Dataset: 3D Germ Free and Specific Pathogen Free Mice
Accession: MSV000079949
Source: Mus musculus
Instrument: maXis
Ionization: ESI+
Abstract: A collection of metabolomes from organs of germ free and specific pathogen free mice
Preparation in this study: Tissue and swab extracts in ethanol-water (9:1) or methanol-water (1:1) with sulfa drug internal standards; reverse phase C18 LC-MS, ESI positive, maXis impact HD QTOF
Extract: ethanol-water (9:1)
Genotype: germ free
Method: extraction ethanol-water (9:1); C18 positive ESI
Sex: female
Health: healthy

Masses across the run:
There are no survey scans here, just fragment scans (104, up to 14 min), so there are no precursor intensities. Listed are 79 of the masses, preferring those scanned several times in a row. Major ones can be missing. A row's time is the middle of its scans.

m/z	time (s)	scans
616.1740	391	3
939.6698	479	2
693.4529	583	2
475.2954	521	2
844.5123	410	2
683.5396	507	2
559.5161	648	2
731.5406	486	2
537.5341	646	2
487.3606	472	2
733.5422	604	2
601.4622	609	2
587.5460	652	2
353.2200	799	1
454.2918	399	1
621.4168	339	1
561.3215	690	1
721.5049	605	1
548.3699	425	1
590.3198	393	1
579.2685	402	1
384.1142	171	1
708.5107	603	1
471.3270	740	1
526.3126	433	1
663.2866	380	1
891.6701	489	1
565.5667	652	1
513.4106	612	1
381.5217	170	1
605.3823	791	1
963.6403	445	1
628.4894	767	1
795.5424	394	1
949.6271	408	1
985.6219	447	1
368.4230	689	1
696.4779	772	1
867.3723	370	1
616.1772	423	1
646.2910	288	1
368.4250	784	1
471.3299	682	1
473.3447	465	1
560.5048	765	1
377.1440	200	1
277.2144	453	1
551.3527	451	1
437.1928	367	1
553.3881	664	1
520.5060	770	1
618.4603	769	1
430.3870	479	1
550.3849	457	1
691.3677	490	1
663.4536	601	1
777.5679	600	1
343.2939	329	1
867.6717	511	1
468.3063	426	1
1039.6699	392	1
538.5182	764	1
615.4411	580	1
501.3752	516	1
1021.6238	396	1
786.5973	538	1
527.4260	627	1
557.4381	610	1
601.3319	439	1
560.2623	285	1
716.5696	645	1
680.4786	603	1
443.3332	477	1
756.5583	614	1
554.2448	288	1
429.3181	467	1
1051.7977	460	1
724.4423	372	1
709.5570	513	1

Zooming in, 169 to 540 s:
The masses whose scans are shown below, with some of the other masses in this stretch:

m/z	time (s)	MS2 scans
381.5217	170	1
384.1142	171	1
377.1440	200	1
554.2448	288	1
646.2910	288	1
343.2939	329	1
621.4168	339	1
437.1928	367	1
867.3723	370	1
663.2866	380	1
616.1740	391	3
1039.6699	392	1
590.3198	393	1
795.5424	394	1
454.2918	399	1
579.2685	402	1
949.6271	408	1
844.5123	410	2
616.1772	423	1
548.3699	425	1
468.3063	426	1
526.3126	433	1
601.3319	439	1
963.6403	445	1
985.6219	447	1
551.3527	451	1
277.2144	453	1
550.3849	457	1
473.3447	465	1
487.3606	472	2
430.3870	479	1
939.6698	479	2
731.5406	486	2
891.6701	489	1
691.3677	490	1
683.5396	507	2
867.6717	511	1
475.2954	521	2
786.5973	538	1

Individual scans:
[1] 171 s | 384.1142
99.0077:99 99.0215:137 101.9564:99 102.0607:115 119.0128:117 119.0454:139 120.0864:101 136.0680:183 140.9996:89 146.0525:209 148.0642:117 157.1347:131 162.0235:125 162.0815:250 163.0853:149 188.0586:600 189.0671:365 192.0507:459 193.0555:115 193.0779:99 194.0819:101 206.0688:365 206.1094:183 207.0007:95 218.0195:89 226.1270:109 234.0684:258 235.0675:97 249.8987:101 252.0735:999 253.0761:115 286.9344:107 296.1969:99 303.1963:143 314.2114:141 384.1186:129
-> [M+H]+ of C14H17N5O8; best candidate, uncertain: S-N6-succinyladenosine, O=C(O)CC(Nc1ncnc2c1ncn2C1OC(CO)C(O)C1O)C(=O)O.
Possible structures for C14H17N5O8 [M+H]+ (probability): S-N6-succinyladenosine, O=C(O)CC(Nc1ncnc2c1ncn2C1OC(CO)C(O)C1O)C(=O)O: 0.60; O=C(O)CN(CC(=O)O)c1ncnc2c1ncn2C1OC(CO)C(O)C1O: 0.03; none of these: 0.37
Peak assignments: m/z 99.0077 C4H3O3+; m/z 119.0454 C3H7N2O3+; m/z 163.0853 C7H9N5+•; m/z 188.0586 C10H8N2O2+•; m/z 194.0819 C10H12NO3+ (C4H6N4O5 lost); m/z 206.0688 C10H10N2O3+•; m/z 235.0675 C6H11N4O6+ (C8H7NO2 lost); m/z 252.0735 C9H10N5O4+ (C5H8O4 lost); m/z 384.1186 C14H18N5O8+ (precursor)

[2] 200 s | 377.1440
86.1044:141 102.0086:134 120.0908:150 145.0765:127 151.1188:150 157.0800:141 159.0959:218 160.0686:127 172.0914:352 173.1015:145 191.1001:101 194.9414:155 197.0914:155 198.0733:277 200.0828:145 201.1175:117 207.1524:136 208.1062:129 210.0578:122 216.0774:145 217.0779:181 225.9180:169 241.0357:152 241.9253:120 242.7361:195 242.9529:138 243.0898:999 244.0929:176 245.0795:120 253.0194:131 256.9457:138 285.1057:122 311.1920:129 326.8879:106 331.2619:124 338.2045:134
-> [M+H]+ of C17H20N4O6; best candidate, uncertain: Riboflavin, Cc1cc2nc3c(=O)[nH]c(=O)nc-3n(CC(O)C(O)C(O)CO)c2cc1C.

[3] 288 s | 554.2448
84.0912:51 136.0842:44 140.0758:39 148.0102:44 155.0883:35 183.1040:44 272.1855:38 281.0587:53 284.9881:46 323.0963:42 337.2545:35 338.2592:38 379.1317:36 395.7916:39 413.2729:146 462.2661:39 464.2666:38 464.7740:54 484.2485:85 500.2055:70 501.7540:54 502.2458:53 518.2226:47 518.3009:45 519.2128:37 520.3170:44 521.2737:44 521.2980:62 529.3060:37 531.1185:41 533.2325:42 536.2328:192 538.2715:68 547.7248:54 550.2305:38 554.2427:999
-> Losses from the precursor: H2O to 536.2328, 2 H2O to 518.2226.

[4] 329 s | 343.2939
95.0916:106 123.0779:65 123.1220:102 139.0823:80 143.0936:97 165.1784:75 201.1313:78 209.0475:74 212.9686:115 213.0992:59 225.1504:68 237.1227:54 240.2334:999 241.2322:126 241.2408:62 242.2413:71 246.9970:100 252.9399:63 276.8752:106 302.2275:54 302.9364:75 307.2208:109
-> Tentative composition C19H39N2O3+. Likely class: Carboxylic acids and derivatives.
Peak assignments: m/z 240.2334 C15H30NO+ (C4H9NO2 lost)

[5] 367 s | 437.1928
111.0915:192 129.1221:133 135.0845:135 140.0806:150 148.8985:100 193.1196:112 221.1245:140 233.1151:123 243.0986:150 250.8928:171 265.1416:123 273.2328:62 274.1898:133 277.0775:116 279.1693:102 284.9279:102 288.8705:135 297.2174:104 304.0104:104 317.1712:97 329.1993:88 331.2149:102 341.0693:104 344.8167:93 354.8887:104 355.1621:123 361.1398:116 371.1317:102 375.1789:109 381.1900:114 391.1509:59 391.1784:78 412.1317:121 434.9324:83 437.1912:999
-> Tentative composition C24H30NaO6+.

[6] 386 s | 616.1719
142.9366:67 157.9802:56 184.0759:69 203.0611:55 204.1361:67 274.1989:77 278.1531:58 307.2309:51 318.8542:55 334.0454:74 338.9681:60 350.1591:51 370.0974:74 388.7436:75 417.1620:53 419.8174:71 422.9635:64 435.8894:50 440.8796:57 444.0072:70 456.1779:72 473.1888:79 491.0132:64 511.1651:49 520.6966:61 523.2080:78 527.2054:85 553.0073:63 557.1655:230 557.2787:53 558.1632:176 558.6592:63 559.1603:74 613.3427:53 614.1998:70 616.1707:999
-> Formula candidates: C30H29F3N3O6S+, score 0.30.

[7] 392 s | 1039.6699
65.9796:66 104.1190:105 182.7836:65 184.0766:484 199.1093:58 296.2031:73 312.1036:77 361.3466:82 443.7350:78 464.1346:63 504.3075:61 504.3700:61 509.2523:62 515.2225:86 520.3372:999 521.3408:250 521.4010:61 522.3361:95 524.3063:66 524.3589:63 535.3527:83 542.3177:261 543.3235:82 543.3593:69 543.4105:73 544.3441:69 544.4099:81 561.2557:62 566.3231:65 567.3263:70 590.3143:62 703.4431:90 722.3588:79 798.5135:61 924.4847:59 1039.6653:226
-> Tentative composition C52H101N2O14P2+. Another ion of the same compound would help confirm this. Some main peaks are unassigned, so the spectrum may be mixed.

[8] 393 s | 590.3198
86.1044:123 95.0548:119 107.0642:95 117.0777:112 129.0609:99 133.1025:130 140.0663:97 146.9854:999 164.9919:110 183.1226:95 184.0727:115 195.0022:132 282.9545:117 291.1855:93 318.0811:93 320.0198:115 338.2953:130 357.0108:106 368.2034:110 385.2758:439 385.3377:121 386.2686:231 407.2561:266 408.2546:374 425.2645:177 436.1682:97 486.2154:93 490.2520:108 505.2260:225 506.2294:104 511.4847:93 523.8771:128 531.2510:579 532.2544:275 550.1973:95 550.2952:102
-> Tentatively the lipid LPC 22:6 (C30H50NO7P, [M+Na]+).
Peak assignments: m/z 164.9919 C2H7NaO5P+; m/z 195.0022 C3H9NaO6P+; m/z 531.2510 C27H41NaO7P+ (C3H9N lost)

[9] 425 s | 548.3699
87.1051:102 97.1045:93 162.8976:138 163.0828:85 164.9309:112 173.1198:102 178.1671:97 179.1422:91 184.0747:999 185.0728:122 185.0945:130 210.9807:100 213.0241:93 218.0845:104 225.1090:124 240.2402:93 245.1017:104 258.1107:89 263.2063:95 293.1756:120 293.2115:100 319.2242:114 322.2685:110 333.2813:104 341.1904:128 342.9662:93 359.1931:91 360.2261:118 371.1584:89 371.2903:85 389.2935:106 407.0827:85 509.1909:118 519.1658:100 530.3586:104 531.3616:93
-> Tentatively the lipid LPC 20:2 (C28H54NO7P, [M+H]+).
Peak assignments: m/z 173.1198 C12H15N+•; m/z 179.1422 C12H19O+; m/z 184.0747 C12H10NO+; m/z 185.0945 C6H18O4P+; m/z 258.1107 C8H21NO6P+; m/z 293.1756 C17H25O4+; m/z 293.2115 C18H29O3+; m/z 530.3586 C28H53NO6P+ (H2O lost)

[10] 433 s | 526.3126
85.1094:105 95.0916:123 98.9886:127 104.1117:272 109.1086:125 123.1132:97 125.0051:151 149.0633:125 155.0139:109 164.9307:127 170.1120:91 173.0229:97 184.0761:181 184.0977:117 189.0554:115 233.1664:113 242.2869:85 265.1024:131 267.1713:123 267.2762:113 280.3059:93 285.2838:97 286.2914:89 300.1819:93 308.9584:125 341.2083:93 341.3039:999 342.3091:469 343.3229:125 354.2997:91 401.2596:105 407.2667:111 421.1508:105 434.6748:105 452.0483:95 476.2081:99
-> Tentatively the lipid LPS 18:0 (C24H48NO9P, [M+H]+).

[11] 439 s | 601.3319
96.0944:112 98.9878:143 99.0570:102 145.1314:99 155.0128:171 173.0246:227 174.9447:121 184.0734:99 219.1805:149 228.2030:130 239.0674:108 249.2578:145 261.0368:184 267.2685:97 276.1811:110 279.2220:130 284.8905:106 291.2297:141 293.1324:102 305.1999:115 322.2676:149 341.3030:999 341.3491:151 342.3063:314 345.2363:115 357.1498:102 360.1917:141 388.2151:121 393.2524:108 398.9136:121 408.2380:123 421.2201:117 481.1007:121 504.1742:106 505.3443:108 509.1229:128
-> Composition C27H54O12P+; not identified further. This scan alone may not settle the call.

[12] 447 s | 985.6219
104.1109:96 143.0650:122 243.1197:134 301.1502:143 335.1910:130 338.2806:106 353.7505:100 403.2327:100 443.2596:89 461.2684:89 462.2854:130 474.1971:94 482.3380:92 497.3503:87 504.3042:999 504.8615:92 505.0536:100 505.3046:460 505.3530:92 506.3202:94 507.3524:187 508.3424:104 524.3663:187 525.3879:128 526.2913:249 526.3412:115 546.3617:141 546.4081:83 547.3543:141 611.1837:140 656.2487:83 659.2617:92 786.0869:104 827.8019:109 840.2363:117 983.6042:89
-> Tentative composition C46H96N2NaO14P2+. This scan alone may not settle the call.
Peak assignments: m/z 301.1502 C11H25O9+

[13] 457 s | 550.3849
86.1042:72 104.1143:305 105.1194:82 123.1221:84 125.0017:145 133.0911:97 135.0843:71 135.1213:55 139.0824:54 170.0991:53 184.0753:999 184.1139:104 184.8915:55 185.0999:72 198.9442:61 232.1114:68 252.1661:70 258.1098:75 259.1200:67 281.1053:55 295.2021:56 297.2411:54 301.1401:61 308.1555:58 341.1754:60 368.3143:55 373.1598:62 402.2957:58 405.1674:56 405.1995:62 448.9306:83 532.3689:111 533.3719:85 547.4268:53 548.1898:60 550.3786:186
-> Tentatively the lipid LPC 20:1 (C28H56NO7P, [M+H]+).
Peak assignments: m/z 184.0753 C12H10NO+; m/z 258.1098 C8H21NO6P+; m/z 295.2021 C14H32O4P+; m/z 297.2411 C18H33O3+; m/z 301.1401 C11H26O7P+; m/z 368.3143 C22H42NO3+ (C6H15O4P lost)

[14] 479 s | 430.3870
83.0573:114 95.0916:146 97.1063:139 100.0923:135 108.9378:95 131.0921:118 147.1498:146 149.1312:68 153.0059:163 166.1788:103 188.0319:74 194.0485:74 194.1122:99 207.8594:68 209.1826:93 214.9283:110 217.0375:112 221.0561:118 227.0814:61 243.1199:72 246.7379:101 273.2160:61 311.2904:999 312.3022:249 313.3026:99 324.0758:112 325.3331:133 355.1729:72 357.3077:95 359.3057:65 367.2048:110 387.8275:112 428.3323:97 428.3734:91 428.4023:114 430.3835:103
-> Tentative composition C25H52NO4+. This scan alone may not settle the call. Some main peaks are unassigned, so the spectrum may be mixed.

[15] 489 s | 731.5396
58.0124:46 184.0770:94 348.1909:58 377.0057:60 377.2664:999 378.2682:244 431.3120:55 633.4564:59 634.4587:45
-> Tentative composition C42H76NaO8+. This scan alone may not settle the call.
Peak assignments: m/z 431.3120 C25H44NaO4+

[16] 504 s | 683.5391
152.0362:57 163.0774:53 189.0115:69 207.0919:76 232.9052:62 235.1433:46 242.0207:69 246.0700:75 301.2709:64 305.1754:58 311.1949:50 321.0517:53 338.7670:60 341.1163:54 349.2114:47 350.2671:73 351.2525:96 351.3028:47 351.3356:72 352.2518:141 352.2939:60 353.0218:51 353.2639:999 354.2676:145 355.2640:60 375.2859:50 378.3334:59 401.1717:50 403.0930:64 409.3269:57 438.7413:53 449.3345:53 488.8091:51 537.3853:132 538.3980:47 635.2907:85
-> Composition C38H76NaO8+; not identified further. This scan alone may not settle the call.

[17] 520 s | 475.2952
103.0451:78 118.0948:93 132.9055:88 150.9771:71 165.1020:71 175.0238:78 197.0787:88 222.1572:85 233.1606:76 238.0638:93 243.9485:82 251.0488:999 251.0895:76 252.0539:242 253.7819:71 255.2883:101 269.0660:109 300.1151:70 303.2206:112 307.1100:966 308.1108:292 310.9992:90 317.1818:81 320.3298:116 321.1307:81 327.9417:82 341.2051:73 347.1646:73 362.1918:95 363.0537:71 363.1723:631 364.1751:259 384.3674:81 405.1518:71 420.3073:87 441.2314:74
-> Tentative composition C28H44O4P+.

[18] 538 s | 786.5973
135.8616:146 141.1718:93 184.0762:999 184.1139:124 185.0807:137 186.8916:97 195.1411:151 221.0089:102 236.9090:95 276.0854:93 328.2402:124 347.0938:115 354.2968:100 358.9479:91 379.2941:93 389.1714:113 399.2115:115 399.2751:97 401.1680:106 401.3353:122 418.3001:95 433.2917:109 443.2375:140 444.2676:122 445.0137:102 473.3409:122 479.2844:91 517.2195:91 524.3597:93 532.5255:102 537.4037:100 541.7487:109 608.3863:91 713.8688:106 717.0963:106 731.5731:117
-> Tentative composition C44H85NO8P+.

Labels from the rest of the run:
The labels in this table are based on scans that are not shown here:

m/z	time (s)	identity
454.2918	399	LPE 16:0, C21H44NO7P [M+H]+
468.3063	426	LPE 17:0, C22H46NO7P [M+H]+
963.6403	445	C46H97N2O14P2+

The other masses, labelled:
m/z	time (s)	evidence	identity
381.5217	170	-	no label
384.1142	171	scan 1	tentatively S-N6-succinyladenosine, C14H17N5O8 [M+H]+
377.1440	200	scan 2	tentatively Riboflavin, C17H20N4O6 [M+H]+
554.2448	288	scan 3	no label
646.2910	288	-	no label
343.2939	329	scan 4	tentatively C19H39N2O3+
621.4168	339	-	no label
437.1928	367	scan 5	tentatively C24H30NaO6+
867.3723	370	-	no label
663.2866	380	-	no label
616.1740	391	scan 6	no label
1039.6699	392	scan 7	tentatively C52H101N2O14P2+ (the spectrum may be mixed)
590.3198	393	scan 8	tentatively LPC 22:6, C30H50NO7P [M+Na]+
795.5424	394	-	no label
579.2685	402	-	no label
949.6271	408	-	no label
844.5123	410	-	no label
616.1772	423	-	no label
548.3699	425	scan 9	tentatively LPC 20:2, C28H54NO7P [M+H]+
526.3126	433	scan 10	tentatively LPS 18:0, C24H48NO9P [M+H]+
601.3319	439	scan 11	probably C27H54O12P+
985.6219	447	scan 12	tentatively C46H96N2NaO14P2+
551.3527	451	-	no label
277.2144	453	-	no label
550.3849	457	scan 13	tentatively LPC 20:1, C28H56NO7P [M+H]+
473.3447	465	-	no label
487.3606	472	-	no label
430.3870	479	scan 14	tentatively C25H52NO4+ (the spectrum may be mixed)
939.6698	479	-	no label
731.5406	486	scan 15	tentatively C42H76NaO8+
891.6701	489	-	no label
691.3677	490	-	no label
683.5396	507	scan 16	probably C38H76NaO8+
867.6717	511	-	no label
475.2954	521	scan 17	tentatively C28H44O4P+
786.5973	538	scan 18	tentatively C44H85NO8P+